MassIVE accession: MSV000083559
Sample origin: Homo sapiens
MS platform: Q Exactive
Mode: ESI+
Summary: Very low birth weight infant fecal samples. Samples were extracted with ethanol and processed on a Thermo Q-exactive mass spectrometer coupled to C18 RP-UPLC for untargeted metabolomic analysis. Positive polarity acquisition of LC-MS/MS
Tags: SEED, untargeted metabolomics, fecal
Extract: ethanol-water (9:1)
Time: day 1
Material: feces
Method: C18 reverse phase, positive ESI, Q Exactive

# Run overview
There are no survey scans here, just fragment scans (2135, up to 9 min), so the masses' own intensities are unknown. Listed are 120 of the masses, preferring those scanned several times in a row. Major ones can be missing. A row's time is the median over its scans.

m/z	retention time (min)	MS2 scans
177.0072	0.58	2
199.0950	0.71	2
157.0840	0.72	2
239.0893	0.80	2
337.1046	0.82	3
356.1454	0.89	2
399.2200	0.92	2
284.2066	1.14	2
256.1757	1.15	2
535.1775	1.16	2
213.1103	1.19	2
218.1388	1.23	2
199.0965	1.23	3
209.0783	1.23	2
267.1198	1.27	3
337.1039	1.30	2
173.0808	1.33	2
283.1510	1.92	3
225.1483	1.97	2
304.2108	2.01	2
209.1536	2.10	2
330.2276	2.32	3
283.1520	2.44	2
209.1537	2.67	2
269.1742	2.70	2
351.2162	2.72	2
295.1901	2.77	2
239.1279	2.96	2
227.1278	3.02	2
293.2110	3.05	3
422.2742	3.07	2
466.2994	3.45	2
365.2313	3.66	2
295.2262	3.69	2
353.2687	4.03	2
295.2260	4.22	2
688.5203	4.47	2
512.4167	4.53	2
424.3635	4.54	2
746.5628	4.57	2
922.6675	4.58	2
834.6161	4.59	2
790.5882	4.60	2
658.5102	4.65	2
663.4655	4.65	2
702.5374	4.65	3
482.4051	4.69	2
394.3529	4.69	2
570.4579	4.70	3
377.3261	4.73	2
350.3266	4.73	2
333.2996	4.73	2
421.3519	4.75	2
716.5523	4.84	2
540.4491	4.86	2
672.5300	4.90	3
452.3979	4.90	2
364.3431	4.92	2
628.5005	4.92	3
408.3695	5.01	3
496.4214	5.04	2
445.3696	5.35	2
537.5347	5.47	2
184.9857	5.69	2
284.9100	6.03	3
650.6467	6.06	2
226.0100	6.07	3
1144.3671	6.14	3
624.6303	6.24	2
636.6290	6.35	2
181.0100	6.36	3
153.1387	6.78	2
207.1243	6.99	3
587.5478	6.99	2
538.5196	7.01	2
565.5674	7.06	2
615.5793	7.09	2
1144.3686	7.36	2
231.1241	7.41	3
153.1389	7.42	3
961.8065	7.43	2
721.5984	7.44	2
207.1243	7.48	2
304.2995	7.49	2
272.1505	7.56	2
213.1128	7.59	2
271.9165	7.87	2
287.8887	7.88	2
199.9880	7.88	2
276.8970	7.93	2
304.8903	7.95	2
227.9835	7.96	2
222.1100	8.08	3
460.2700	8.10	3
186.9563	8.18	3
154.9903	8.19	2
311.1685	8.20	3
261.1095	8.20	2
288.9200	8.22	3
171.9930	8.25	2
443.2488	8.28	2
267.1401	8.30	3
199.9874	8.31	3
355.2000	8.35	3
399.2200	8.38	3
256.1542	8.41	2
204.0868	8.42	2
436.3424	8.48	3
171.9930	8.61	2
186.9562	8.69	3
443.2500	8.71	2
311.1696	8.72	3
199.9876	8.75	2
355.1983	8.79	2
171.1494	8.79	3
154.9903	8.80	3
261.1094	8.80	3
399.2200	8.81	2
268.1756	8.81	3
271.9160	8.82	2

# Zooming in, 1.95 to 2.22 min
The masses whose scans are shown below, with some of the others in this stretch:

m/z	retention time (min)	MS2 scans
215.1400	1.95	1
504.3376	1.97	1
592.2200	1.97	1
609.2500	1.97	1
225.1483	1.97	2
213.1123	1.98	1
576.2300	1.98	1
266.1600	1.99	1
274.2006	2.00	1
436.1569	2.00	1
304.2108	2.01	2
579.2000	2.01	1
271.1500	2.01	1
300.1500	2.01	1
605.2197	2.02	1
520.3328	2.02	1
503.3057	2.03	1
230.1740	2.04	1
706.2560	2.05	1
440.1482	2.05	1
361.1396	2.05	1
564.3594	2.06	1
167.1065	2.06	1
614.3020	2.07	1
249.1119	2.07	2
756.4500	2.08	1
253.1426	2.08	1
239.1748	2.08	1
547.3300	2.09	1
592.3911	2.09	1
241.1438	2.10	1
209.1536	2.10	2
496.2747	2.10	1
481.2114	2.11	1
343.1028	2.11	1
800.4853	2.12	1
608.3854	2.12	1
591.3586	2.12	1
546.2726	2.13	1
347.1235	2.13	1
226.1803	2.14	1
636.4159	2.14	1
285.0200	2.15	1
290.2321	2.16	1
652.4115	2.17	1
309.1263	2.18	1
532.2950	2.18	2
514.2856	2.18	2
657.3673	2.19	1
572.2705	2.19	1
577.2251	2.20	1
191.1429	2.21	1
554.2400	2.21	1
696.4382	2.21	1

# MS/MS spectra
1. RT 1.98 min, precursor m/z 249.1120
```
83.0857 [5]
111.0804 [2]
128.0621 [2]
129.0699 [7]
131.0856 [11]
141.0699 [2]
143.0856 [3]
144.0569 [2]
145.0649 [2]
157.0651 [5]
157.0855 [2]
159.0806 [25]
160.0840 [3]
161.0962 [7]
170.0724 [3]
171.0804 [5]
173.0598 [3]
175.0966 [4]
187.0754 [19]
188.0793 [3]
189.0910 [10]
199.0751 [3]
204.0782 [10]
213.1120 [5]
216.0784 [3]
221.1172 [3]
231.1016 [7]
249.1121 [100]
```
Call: Composition C14H17O4+; not identified further. Possibly formed in the source.
Assigned peaks:
- 83.0857: C6H11+
- 111.0804: C7H11O+
- 129.0699: C10H9+
- 131.0856: C10H11+
- 141.0699: C11H9+
- 143.0856: C11H11+
- 145.0649: C10H9O+
- 157.0651: C11H9O+ loss of C3H8O3
- 157.0855: C8H13O3+ loss of C6H4O
- 159.0806: C11H11O+ loss of C3H6O3
- 161.0962: C11H13O+ loss of C3H4O3
- 170.0724: C12H10O+•
- 171.0804: C12H11O+ loss of C2H6O3
- 173.0598: C11H9O2+ loss of C3H8O2
- 187.0754: C12H11O2+ loss of C2H6O2
- 189.0910: C12H13O2+ loss of C2H4O2
- 199.0751: C13H11O2+
- 204.0782: C12H12O3+•
- 216.0784: C13H12O3+•
- 221.1172: C13H17O3+ loss of CO
- 231.1016: C14H15O3+ loss of H2O
- 249.1121: precursor

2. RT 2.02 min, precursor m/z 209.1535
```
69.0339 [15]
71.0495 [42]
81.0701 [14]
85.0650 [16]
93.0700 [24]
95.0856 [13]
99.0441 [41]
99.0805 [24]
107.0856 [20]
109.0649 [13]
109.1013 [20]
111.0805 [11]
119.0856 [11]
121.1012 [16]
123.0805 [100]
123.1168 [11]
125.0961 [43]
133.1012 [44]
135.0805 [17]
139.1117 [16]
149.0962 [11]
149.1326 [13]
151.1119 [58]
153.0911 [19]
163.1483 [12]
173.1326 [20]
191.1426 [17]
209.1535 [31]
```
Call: Composition C13H21O2+; not identified further.
Assigned peaks:
- 69.0339: C4H5O+
- 71.0495: C4H7O+
- 81.0701: C6H9+
- 85.0650: C5H9O+
- 93.0700: C7H9+
- 95.0856: C7H11+
- 99.0441: C5H7O2+
- 99.0805: C6H11O+
- 107.0856: C8H11+
- 109.0649: C7H9O+
- 109.1013: C8H13+
- 111.0805: C7H11O+ loss of C6H10O
- 119.0856: C9H11+ loss of C4H10O2
- 121.1012: C9H13+ loss of C4H8O2
- 123.0805: C8H11O+ loss of C5H10O
- 123.1168: C9H15+ loss of C4H6O2
- 125.0961: C8H13O+ loss of C5H8O
- 133.1012: C10H13+ loss of C3H8O2
- 135.0805: C9H11O+ loss of C4H10O
- 139.1117: C9H15O+ loss of C4H6O
- 149.0962: C10H13O+ loss of C3H8O
- 149.1326: C11H17+ loss of C2H4O2
- 151.1119: C10H15O+ loss of C3H6O
- 153.0911: C9H13O2+ loss of C4H8
- 163.1483: C12H19+ loss of CH2O2
- 173.1326: C13H17+ loss of 2 H2O
- 191.1426: C13H19O+ loss of H2O
- 209.1535: precursor

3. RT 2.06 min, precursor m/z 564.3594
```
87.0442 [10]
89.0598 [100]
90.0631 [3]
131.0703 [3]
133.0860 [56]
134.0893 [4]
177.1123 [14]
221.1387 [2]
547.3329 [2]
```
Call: [M+NH4]+, C24H50O13, OCCOCCOCCOCCOCCOCCOCCOCCOCCOCCOCCOCCO, dodecaethylene glycol [level 2] A positional isomer or stereoisomer could give the same spectrum. (Organic oxygen compounds > Organooxygen compounds).
Assigned peaks:
- 87.0442: C4H7O2+
- 89.0598: C4H9O2+ (*CCOCCO)
- 131.0703: C6H11O3+
- 133.0860: C6H13O3+ (*CCOCCOCCO)
- 177.1123: C8H17O4+ (*CCOCCOCCOCCO)
- 221.1387: C10H21O5+ (*CCOCCOCCOCCOCCO)
- 547.3329: C24H51O13+ loss of NH3

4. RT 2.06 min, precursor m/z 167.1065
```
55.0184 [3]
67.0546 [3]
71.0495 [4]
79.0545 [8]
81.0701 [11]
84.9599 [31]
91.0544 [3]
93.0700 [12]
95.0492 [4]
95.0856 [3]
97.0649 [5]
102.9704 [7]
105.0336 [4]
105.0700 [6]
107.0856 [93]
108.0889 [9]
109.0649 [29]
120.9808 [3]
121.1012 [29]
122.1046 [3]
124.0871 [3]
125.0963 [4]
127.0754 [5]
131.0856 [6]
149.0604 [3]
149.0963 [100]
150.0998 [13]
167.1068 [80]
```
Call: Composition C10H15O2+; not identified further.
Assigned peaks:
- 71.0495: C4H7O+ loss of C6H8O
- 79.0545: C6H7+ loss of C4H8O2
- 81.0701: C6H9+ loss of C4H6O2
- 93.0700: C7H9+ loss of C3H6O2
- 97.0649: C6H9O+ loss of C4H6O
- 105.0336: C7H5O+
- 105.0700: C8H9+ loss of C2H6O2
- 107.0856: C8H11+ loss of C2H4O2
- 109.0649: C7H9O+ loss of C3H6O
- 121.1012: C9H13+ loss of CH2O2
- 125.0963: C8H13O+ loss of C2H2O
- 127.0754: C7H11O2+ loss of C3H4
- 131.0856: C10H11+ loss of 2 H2O
- 149.0963: C10H13O+ loss of H2O
- 167.1068: precursor

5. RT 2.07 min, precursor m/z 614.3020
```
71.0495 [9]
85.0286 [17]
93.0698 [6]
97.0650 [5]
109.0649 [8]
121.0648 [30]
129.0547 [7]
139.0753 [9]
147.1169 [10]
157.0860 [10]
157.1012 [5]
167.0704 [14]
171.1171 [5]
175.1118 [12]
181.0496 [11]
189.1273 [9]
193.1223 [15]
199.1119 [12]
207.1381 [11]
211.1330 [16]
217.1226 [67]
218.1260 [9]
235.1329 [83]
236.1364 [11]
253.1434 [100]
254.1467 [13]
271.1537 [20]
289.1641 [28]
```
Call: Likely formula C26H44O15 ([M+NH4]+, ion C26H48NO15+). Likely class: Fatty Acyls.
Assigned peaks:
- 71.0495: C4H7O+
- 85.0286: C4H5O2+
- 93.0698: C7H9+
- 97.0650: C6H9O+
- 109.0649: C7H9O+
- 121.0648: C8H9O+
- 129.0547: C6H9O3+
- 139.0753: C8H11O2+
- 147.1169: C11H15+
- 157.0860: C8H13O3+
- 157.1012: C12H13+
- 167.0704: C9H11O3+
- 171.1171: C13H15+
- 175.1118: C12H15O+
- 181.0496: C9H9O4+
- 189.1273: C13H17O+
- 193.1223: C12H17O2+
- 199.1119: C14H15O+
- 207.1381: C13H19O2+
- 211.1330: C12H19O3+
- 217.1226: C14H17O2+
- 235.1329: C14H19O3+
- 253.1434: C14H21O4+
- 271.1537: C14H23O5+
- 289.1641: C14H25O6+

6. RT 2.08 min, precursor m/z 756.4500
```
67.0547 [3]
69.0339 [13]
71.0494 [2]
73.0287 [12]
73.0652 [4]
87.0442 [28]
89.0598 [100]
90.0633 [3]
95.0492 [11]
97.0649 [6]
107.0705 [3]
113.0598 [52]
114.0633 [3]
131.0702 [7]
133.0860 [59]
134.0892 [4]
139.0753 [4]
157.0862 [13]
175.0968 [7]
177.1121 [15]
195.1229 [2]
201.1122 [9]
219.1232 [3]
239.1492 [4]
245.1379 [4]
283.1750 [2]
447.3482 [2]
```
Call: Low-mass fragments fit 89.0598 C4H9O2+, 87.0442 C4H7O2+, 73.0287 C3H5O2+, 69.0339 C4H5O+. Often a marker: 89.0598 (polyethylene glycol unit); isomers are possible. Formula candidates: C39H66NO13+, score 0.09.

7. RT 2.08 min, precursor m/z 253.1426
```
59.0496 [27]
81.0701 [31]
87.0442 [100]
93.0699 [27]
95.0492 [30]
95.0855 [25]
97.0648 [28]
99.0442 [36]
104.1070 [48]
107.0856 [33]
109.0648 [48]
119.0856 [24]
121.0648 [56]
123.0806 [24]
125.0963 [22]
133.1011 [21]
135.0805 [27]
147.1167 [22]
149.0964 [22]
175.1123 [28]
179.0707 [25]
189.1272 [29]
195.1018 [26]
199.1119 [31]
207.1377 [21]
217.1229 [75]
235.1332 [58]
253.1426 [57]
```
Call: Composition C14H21O4+; not identified further.
Assigned peaks:
- 59.0496: C3H7O+
- 81.0701: C6H9+
- 87.0442: C4H7O2+
- 93.0699: C7H9+
- 95.0492: C6H7O+
- 95.0855: C7H11+
- 97.0648: C6H9O+
- 99.0442: C5H7O2+
- 107.0856: C8H11+
- 109.0648: C7H9O+
- 119.0856: C9H11+
- 121.0648: C8H9O+
- 123.0806: C8H11O+
- 125.0963: C8H13O+
- 133.1011: C10H13+
- 135.0805: C9H11O+
- 147.1167: C11H15+
- 149.0964: C10H13O+
- 175.1123: C12H15O+ loss of C2H6O3
- 179.0707: C10H11O3+ loss of C4H10O
- 189.1272: C13H17O+ loss of CH2O2 + H2O
- 195.1018: C11H15O3+ loss of C3H6O
- 199.1119: C14H15O+ loss of 3 H2O
- 207.1377: C13H19O2+ loss of CH2O2
- 217.1229: C14H17O2+ loss of 2 H2O
- 235.1332: C14H19O3+ loss of H2O
- 253.1426: precursor

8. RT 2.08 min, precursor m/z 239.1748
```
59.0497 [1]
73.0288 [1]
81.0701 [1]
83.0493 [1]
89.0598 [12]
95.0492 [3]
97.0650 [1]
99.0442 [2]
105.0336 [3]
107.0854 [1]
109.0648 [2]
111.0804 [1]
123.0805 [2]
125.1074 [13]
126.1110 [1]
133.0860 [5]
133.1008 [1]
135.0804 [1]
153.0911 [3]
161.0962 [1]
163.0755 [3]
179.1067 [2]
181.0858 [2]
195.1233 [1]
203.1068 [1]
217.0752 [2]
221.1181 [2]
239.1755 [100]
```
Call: Composition C13H23N2O2+; not identified further. This scan alone may not settle the call.
Assigned peaks:
- 59.0497: C3H7O+
- 73.0288: C3H5O2+
- 81.0701: C6H9+
- 83.0493: C5H7O+
- 95.0492: C6H7O+
- 97.0650: C6H9O+
- 99.0442: C5H7O2+
- 105.0336: C7H5O+
- 107.0854: C8H11+
- 109.0648: C7H9O+
- 111.0804: C7H11O+
- 123.0805: C8H11O+
- 125.1074: C7H13N2+
- 133.1008: C10H13+
- 135.0804: C9H11O+
- 153.0911: C9H13O2+ loss of C4H10N2
- 161.0962: C11H13O+
- 179.1067: C11H15O2+ loss of C2H8N2
- 239.1755: precursor

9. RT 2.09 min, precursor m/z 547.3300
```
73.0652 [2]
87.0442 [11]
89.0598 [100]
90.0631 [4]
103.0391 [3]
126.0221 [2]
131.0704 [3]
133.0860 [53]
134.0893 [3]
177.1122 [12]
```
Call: Elutes with scan 3, and the two masses fit one molecule, C24H50O13, as [M+NH4]+ there and [M+H]+ here. Likely dodecaethylene glycol, OCCOCCOCCOCCOCCOCCOCCOCCOCCOCCOCCOCCO (C24H50O13, [M+H]+). Likely class: Organooxygen compounds.
Chance of each structure for C24H50O13 [M+H]+:
- dodecaethylene glycol, OCCOCCOCCOCCOCCOCCOCCOCCOCCOCCOCCOCCO: 0.84
- something else: 0.16
Assigned peaks:
- 87.0442: C4H7O2+
- 89.0598: C4H9O2+ (*CCOCCO)
- 133.0860: C6H13O3+ (*CCOCCOCCO)
- 177.1122: C8H17O4+ (*CCOCCOCCOCCO)

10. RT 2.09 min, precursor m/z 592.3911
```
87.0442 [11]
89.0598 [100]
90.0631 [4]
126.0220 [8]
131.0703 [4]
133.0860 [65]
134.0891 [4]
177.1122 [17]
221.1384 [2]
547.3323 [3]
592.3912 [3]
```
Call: Likely formula C26H54O13 ([M+NH4]+, ion C26H58NO13+). Likely class: Organooxygen compounds.
Chance of each structure for C26H54O13 [M+NH4]+:
- CCOCCOCCOCCOCCOCCOCCOCCOCCOCCOCCOCCOCCO: 0.43
- OCCOCCOCCOCCOCCOCCCCOCCOCCOCCOCCOCCOCCO: 0.05
- something else: 0.52
Assigned peaks:
- 87.0442: C4H7O2+
- 89.0598: C4H9O2+
- 133.0860: C6H13O3+
- 177.1122: C8H17O4+
- 592.3912: precursor

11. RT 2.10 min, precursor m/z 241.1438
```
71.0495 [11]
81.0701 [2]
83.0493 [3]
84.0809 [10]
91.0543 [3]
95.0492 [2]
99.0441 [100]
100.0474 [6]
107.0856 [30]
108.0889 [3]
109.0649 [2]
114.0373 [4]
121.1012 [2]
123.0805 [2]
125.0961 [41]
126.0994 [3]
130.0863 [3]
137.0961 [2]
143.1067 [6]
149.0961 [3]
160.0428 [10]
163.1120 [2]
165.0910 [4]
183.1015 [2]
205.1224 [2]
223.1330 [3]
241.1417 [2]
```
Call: Low-mass fragments fit 107.0856 C8H11+, 84.0809 C5H10N+, 71.0495 C4H7O+.

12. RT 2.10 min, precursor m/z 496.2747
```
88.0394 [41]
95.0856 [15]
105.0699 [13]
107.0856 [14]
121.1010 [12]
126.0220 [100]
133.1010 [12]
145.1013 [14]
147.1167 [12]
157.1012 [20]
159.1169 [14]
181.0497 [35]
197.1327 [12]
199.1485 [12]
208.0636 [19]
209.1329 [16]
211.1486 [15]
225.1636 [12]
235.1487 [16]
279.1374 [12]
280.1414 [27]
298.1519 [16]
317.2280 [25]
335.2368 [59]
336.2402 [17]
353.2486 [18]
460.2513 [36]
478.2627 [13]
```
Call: Likely CC(CCC(=O)NCCS(=O)(=O)O)C1CCC2C3C(O)CC4CC(=O)CCC4(C)C3CC(O)C12C or a close isomer (C26H43NO7S, [M+H-H2O]+). Likely class: Steroids and steroid derivatives.
Chance of each structure:
- CC(CCC(=O)NCCS(=O)(=O)O)C1CCC2C3C(O)CC4CC(=O)CCC4(C)C3CC(O)C12C as [M+H-H2O]+: 0.19
- CC(CCC(=O)NCCS(=O)(=O)O)C1CCC2C3CCC4CC(=O)CCC4(C)C3=CC(O)C12C as [M+H]+ (in silico): 0.11
- something else: 0.70
Assigned peaks:
- 88.0394: C3H6NO2+
- 95.0856: C7H11+
- 105.0699: C8H9+
- 107.0856: C8H11+
- 121.1010: C9H13+
- 126.0220: C2H8NO3S+
- 133.1010: C10H13+
- 145.1013: C11H13+
- 147.1167: C11H15+
- 157.1012: C12H13+
- 159.1169: C12H15+
- 181.0497: C9H9O4+
- 197.1327: C15H17+
- 199.1485: C15H19+
- 208.0636: C7H14NO4S+
- 209.1329: C16H17+
- 211.1486: C16H19+
- 225.1636: C17H21+
- 235.1487: C18H19+
- 335.2368: C24H31O+
- 353.2486: C24H33O2+
- 460.2513: C26H38NO4S+ loss of 2 H2O
- 478.2627: C26H40NO5S+ loss of H2O

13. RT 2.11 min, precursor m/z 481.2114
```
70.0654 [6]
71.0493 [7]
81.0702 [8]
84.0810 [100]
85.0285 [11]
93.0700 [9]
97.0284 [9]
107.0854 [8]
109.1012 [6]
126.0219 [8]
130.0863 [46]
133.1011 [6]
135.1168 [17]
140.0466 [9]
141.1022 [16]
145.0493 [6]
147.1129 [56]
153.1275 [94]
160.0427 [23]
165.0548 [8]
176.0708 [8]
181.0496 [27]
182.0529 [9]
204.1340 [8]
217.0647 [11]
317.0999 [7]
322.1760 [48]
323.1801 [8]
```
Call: Low-mass fragments fit 147.1129 C6H15N2O2+, 135.1168 C10H15+, 133.1011 C10H13+, 109.1012 C8H13+, 107.0854 C8H11+, 93.0700 C7H9+, 85.0285 C4H5O2+, 84.0810 C5H10N+, 81.0702 C6H9+, 70.0654 C4H8N+. Often a marker: 84.0810 (lysine or pipecolate immonium); isomers are possible.

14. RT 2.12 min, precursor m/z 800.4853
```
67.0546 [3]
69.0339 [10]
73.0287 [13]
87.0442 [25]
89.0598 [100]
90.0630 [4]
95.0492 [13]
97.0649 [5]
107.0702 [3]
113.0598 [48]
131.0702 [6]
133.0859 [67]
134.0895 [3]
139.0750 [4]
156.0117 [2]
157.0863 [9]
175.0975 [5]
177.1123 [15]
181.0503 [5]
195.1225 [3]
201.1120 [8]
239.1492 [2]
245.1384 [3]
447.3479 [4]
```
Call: Low-mass fragments fit 157.0863 C8H13O3+, 89.0598 C4H9O2+, 87.0442 C4H7O2+, 73.0287 C3H5O2+, 69.0339 C4H5O+. Often a marker: 89.0598 (polyethylene glycol unit); isomers are possible.

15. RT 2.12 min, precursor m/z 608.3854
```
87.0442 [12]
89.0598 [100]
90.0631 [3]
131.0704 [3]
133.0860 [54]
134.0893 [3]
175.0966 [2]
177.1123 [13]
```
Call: [M+NH4]+ of C26H54O14. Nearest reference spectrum HO-PEG13-OH, OCCOCCOCCOCCOCCOCCOCCOCCOCCOCCOCCOCCOCCO; the fit is partial, so an isomer is as likely.
Assigned peaks:
- 87.0442: C4H7O2+
- 89.0598: C4H9O2+
- 133.0860: C6H13O3+
- 177.1123: C8H17O4+

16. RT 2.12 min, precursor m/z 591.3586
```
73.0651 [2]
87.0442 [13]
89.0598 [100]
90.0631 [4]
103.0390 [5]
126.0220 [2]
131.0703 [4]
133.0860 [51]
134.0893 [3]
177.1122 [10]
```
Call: Appears at about the same time as scan 15, and together they fit one molecule, C26H54O14, as [M+NH4]+ there and [M+H]+ here. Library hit: HO-PEG13-OH; C26H54O14; [M+H]+; OCCOCCOCCOCCOCCOCCOCCOCCOCCOCCOCCOCCOCCO.
Assigned peaks:
- 87.0442: C4H7O2+
- 89.0598: C4H9O2+ (*CCOCCO)
- 131.0703: C6H11O3+
- 133.0860: C6H13O3+ (*CCOCCOCCO)
- 177.1122: C8H17O4+ (*CCOCCOCCOCCO)

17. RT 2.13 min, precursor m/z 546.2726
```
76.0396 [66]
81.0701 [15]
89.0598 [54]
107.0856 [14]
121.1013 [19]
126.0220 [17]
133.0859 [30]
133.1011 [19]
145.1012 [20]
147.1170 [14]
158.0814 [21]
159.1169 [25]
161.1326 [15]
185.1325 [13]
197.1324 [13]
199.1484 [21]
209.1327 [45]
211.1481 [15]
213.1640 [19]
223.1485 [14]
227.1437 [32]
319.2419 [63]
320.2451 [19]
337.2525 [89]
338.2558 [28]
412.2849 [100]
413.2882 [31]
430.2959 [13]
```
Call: [M+H]+ of C26H43NO9S; a weak lead is CC(CCC(=O)NCC(=O)O)C1CCC2C3C(O)CC4CC(OS(=O)(=O)O)CCC4(C)C3CC(O)C12C or something close to it. Likely class: Steroids and steroid derivatives.
Chance of each structure for C26H43NO9S [M+H]+:
- CC(CCC(=O)NCC(=O)O)C1CCC2C3C(O)CC4CC(OS(=O)(=O)O)CCC4(C)C3CC(O)C12C: 0.10
- CC(CCC(=O)NCC(=O)O)C1CCC2C3C(OS(=O)(=O)O)CC4CC(O)CCC4(C)C3CC(O)C12C: 0.06
- something else: 0.84
Assigned peaks:
- 76.0396: C2H6NO2+
- 81.0701: C6H9+
- 89.0598: C4H9O2+
- 107.0856: C8H11+
- 121.1013: C9H13+
- 126.0220: C2H8NO3S+
- 133.0859: C6H13O3+
- 133.1011: C10H13+
- 145.1012: C11H13+
- 147.1170: C11H15+
- 158.0814: C7H12NO3+
- 159.1169: C12H15+
- 161.1326: C12H17+
- 185.1325: C14H17+
- 197.1324: C15H17+
- 199.1484: C15H19+
- 209.1327: C16H17+
- 211.1481: C16H19+
- 213.1640: C16H21+
- 223.1485: C17H19+
- 227.1437: C16H19O+
- 319.2419: C24H31+
- 337.2525: C24H33O+
- 412.2849: C23H40O6+•

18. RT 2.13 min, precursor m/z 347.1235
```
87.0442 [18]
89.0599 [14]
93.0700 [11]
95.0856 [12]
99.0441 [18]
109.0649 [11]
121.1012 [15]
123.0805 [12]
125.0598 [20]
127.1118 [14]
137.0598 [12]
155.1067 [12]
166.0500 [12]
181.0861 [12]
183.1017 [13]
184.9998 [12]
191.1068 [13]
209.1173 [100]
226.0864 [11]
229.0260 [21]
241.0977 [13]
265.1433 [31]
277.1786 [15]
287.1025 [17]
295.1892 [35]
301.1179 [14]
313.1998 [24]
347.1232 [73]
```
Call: Likely formula C17H18N2O6 ([M+H]+, ion C17H19N2O6+). This scan alone may not settle the call.
Assigned peaks:
- 87.0442: C4H7O2+
- 89.0599: C4H9O2+
- 93.0700: C7H9+
- 95.0856: C7H11+
- 99.0441: C5H7O2+
- 109.0649: C7H9O+
- 121.1012: C9H13+
- 123.0805: C8H11O+
- 125.0598: C7H9O2+
- 137.0598: C8H9O2+
- 155.1067: C9H15O2+
- 166.0500: C8H8NO3+
- 181.0861: C10H13O3+
- 183.1017: C10H15O3+
- 191.1068: C12H15O2+
- 226.0864: C14H12NO2+
- 241.0977: C14H13N2O2+
- 287.1025: C15H15N2O4+ loss of C2H4O2
- 301.1179: C16H17N2O4+ loss of CH2O2
- 347.1232: precursor

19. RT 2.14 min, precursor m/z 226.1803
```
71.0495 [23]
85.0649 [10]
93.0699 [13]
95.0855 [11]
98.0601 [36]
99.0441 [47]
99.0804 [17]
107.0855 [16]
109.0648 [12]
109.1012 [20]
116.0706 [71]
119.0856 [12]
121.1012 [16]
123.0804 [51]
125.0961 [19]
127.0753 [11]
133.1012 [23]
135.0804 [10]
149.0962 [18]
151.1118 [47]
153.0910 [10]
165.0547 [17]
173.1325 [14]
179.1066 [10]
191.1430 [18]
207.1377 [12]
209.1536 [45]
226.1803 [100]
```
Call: Composition C13H24NO2+; not identified further.
Assigned peaks:
- 71.0495: C4H7O+
- 85.0649: C5H9O+
- 93.0699: C7H9+
- 95.0855: C7H11+
- 99.0441: C5H7O2+
- 99.0804: C6H11O+
- 107.0855: C8H11+
- 109.0648: C7H9O+
- 109.1012: C8H13+
- 119.0856: C9H11+
- 121.1012: C9H13+
- 123.0804: C8H11O+
- 125.0961: C8H13O+
- 127.0753: C7H11O2+ loss of C6H13N
- 133.1012: C10H13+
- 149.0962: C10H13O+
- 151.1118: C10H15O+ loss of C3H9NO
- 153.0910: C9H13O2+ loss of C4H11N
- 173.1325: C13H17+ loss of 2 H2O + NH3
- 191.1430: C13H19O+ loss of H2O + NH3
- 209.1536: C13H21O2+ loss of NH3
- 226.1803: precursor

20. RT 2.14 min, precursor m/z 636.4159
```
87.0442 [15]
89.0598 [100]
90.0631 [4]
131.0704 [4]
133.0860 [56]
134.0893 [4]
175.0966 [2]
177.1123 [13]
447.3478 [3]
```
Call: Likely formula C28H58O14 ([M+NH4]+, ion C28H62NO14+). Likely class: Organooxygen compounds.
Chance of each structure for C28H58O14 [M+NH4]+:
- CCOCCOCCOCCOCCOCCOCCOCCOCCOCCOCCOCCOCCOCCO: 0.19
- OCCOCCOCCOCCOCCOCCOCCCCOCCOCCOCCOCCOCCOCCO (in silico): 0.13
- something else: 0.68
Assigned peaks:
- 87.0442: C4H7O2+
- 89.0598: C4H9O2+
- 131.0704: C6H11O3+
- 133.0860: C6H13O3+
- 177.1123: C8H17O4+

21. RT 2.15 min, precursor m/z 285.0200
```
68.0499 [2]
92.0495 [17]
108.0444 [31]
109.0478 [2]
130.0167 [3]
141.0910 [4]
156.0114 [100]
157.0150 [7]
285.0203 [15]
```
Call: [M+H]+, C10H9ClN4O2S, Nc1ccc(S(=O)(=O)Nc2ccc(Cl)nn2)cc1, Sulfachloropyridazine [level 2] The isomer Sulfaclozine (Nc1ccc(S(=O)(=O)Nc2cncc(Cl)n2)cc1) fits about as well. Class: Benzenoids / Benzene and substituted derivatives.
Assigned peaks:
- 68.0499: C4H6N+
- 92.0495: C6H6N+
- 108.0444: C6H6NO+
- 130.0167: C4H5ClN3+
- 156.0114: C6H6NO2S+
- 285.0203: precursor

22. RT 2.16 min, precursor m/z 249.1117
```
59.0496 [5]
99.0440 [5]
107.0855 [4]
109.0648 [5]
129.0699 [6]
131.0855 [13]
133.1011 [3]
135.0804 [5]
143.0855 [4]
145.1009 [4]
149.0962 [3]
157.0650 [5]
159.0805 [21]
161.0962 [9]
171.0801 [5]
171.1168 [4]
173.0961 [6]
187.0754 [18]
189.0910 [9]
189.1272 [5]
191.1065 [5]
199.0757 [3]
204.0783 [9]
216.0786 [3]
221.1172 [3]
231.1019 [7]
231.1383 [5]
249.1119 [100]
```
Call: Composition C14H17O4+; not identified further.
Assigned peaks:
- 59.0496: C3H7O+
- 99.0440: C5H7O2+
- 107.0855: C8H11+
- 109.0648: C7H9O+
- 129.0699: C10H9+
- 131.0855: C10H11+
- 133.1011: C10H13+
- 135.0804: C9H11O+
- 143.0855: C11H11+
- 145.1009: C11H13+
- 149.0962: C10H13O+
- 157.0650: C11H9O+ loss of C3H8O3
- 159.0805: C11H11O+ loss of C3H6O3
- 161.0962: C11H13O+ loss of C3H4O3
- 171.0801: C12H11O+ loss of C2H6O3
- 171.1168: C13H15+ loss of CH2O4
- 173.0961: C12H13O+ loss of C2H4O3
- 187.0754: C12H11O2+ loss of C2H6O2
- 189.0910: C12H13O2+ loss of C2H4O2
- 191.1065: C12H15O2+ loss of C2H2O2
- 199.0757: C13H11O2+
- 204.0783: C12H12O3+•
- 216.0786: C13H12O3+•
- 221.1172: C13H17O3+ loss of CO
- 231.1019: C14H15O3+ loss of H2O
- 249.1119: precursor

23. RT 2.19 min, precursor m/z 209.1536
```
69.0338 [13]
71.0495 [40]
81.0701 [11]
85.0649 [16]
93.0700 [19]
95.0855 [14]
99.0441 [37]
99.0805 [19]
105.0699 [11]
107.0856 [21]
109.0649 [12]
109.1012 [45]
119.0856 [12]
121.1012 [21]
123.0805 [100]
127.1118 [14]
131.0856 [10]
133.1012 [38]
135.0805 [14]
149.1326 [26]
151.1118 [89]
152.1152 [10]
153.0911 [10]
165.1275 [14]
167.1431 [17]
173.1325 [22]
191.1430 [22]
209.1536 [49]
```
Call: Composition C13H21O2+; not identified further.
Assigned peaks:
- 69.0338: C4H5O+
- 71.0495: C4H7O+
- 81.0701: C6H9+
- 85.0649: C5H9O+
- 93.0700: C7H9+
- 95.0855: C7H11+
- 99.0441: C5H7O2+
- 99.0805: C6H11O+
- 105.0699: C8H9+
- 107.0856: C8H11+
- 109.0649: C7H9O+
- 109.1012: C8H13+
- 119.0856: C9H11+ loss of C4H10O2
- 121.1012: C9H13+ loss of C4H8O2
- 123.0805: C8H11O+ loss of C5H10O
- 127.1118: C8H15O+ loss of C5H6O
- 131.0856: C10H11+
- 133.1012: C10H13+ loss of C3H8O2
- 135.0805: C9H11O+ loss of C4H10O
- 149.1326: C11H17+ loss of C2H4O2
- 151.1118: C10H15O+ loss of C3H6O
- 153.0911: C9H13O2+ loss of C4H8
- 165.1275: C11H17O+ loss of C2H4O
- 167.1431: C11H19O+ loss of C2H2O
- 173.1325: C13H17+ loss of 2 H2O
- 191.1430: C13H19O+ loss of H2O
- 209.1536: precursor

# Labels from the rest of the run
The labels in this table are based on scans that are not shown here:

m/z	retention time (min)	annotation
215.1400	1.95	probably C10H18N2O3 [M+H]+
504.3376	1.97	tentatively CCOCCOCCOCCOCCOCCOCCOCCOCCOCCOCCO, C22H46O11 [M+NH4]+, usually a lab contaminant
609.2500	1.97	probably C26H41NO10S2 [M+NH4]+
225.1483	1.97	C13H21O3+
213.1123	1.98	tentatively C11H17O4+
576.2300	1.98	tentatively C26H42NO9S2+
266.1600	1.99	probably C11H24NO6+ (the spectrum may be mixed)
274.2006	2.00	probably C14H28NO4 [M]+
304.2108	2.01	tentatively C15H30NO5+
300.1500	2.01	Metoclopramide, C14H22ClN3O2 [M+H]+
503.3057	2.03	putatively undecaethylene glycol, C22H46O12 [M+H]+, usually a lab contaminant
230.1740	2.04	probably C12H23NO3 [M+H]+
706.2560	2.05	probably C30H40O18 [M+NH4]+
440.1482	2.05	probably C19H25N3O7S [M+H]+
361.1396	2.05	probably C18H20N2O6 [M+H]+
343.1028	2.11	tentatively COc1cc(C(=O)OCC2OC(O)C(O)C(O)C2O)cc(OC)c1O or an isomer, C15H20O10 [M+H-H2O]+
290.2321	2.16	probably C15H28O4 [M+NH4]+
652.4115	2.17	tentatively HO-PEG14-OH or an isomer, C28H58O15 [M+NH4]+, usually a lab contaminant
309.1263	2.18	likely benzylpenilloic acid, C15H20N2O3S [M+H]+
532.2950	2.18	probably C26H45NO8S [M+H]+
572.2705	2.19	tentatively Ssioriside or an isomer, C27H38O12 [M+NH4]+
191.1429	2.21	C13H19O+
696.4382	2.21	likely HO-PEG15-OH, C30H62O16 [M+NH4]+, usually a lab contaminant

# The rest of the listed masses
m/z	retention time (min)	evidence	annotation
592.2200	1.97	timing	probably [M+H]+ of the molecule that gives 609.2500 (C26H41NO10S2)
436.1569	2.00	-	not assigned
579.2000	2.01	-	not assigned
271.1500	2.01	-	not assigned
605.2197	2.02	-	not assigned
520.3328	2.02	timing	probably [M+NH4]+ of the molecule that gives 503.3057 (putatively undecaethylene glycol), usually a lab contaminant
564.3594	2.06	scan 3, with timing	probably [M+NH4]+ of the molecule that gives 547.3300 (likely dodecaethylene glycol), usually a lab contaminant
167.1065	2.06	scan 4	C10H15O2+
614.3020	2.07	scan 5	probably C26H44O15 [M+NH4]+
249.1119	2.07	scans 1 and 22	C14H17O4+
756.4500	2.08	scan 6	not assigned
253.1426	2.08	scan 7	C14H21O4+
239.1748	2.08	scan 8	probably C13H23N2O2+
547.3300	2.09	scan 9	likely dodecaethylene glycol, C24H50O13 [M+H]+, usually a lab contaminant
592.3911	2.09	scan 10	probably C26H54O13 [M+NH4]+, in a PEG-type series, so probably a contaminant
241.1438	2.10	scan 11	not assigned
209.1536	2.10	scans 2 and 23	C13H21O2+
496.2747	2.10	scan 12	likely CC(CCC(=O)NCCS(=O)(=O)O)C1CCC2C3C(O)CC4CC(=O)CCC4(C)C3CC(O)C12C or an isomer, C26H43NO7S [M+H-H2O]+
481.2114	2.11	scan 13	not assigned
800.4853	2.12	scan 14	not assigned
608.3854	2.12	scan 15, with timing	probably [M+NH4]+ of the molecule that gives 591.3586 (putatively HO-PEG13-OH), usually a lab contaminant
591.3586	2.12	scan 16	putatively HO-PEG13-OH, C26H54O14 [M+H]+, usually a lab contaminant
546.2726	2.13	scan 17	tentatively CC(CCC(=O)NCC(=O)O)C1CCC2C3C(O)CC4CC(OS(=O)(=O)O)CCC4(C)C3CC(O)C12C or an isomer, C26H43NO9S [M+H]+
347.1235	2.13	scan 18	probably C17H18N2O6 [M+H]+
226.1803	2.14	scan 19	C13H24NO2+
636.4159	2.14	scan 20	probably C28H58O14 [M+NH4]+, in a PEG-type series, so probably a contaminant
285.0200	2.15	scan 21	putatively Sulfachloropyridazine or an isomer, C10H9ClN4O2S [M+H]+, often an added standard
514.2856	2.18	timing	probably [M+H]+ of the molecule that gives 496.2747 (C26H43NO7S)
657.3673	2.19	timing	probably [M+Na]+ of the molecule that gives 652.4115 (tentatively HO-PEG14-OH or an isomer), usually a lab contaminant
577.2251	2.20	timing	probably [M+Na]+ of the molecule that gives 572.2705 (tentatively Ssioriside or an isomer)
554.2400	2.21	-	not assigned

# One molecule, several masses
- At 1.97 min, 2 masses probably come from one molecule, C26H41NO10S2: 609.2500 [M+NH4]+ and 592.2200 [M+H]+.
- At 2.03 min, 2 masses probably come from one molecule, putatively undecaethylene glycol (C22H46O12), usually a lab contaminant: 503.3057 [M+H]+ and 520.3328 [M+NH4]+.
- At 2.09 min, 2 masses probably come from one molecule, likely dodecaethylene glycol (C24H50O13), usually a lab contaminant: 547.3300 [M+H]+ and 564.3594 [M+NH4]+.
- At 2.10 min, 2 masses probably come from one molecule, likely CC(CCC(=O)NCCS(=O)(=O)O)C1CCC2C3C(O)CC4CC(=O)CCC4(C)C3CC(O)C12C or an isomer (C26H43NO7S): 496.2747 [M+H-H2O]+ and 514.2856 [M+H]+.
- At 2.12 min, 2 masses probably come from one molecule, putatively HO-PEG13-OH (C26H54O14), usually a lab contaminant: 591.3586 [M+H]+ and 608.3854 [M+NH4]+.
- At 2.17 min, 2 masses probably come from one molecule, tentatively HO-PEG14-OH or an isomer (C28H58O15), usually a lab contaminant: 652.4115 [M+NH4]+ and 657.3673 [M+Na]+.
- At 2.19 min, 2 masses probably come from one molecule, tentatively Ssioriside or an isomer (C27H38O12): 572.2705 [M+NH4]+ and 577.2251 [M+Na]+.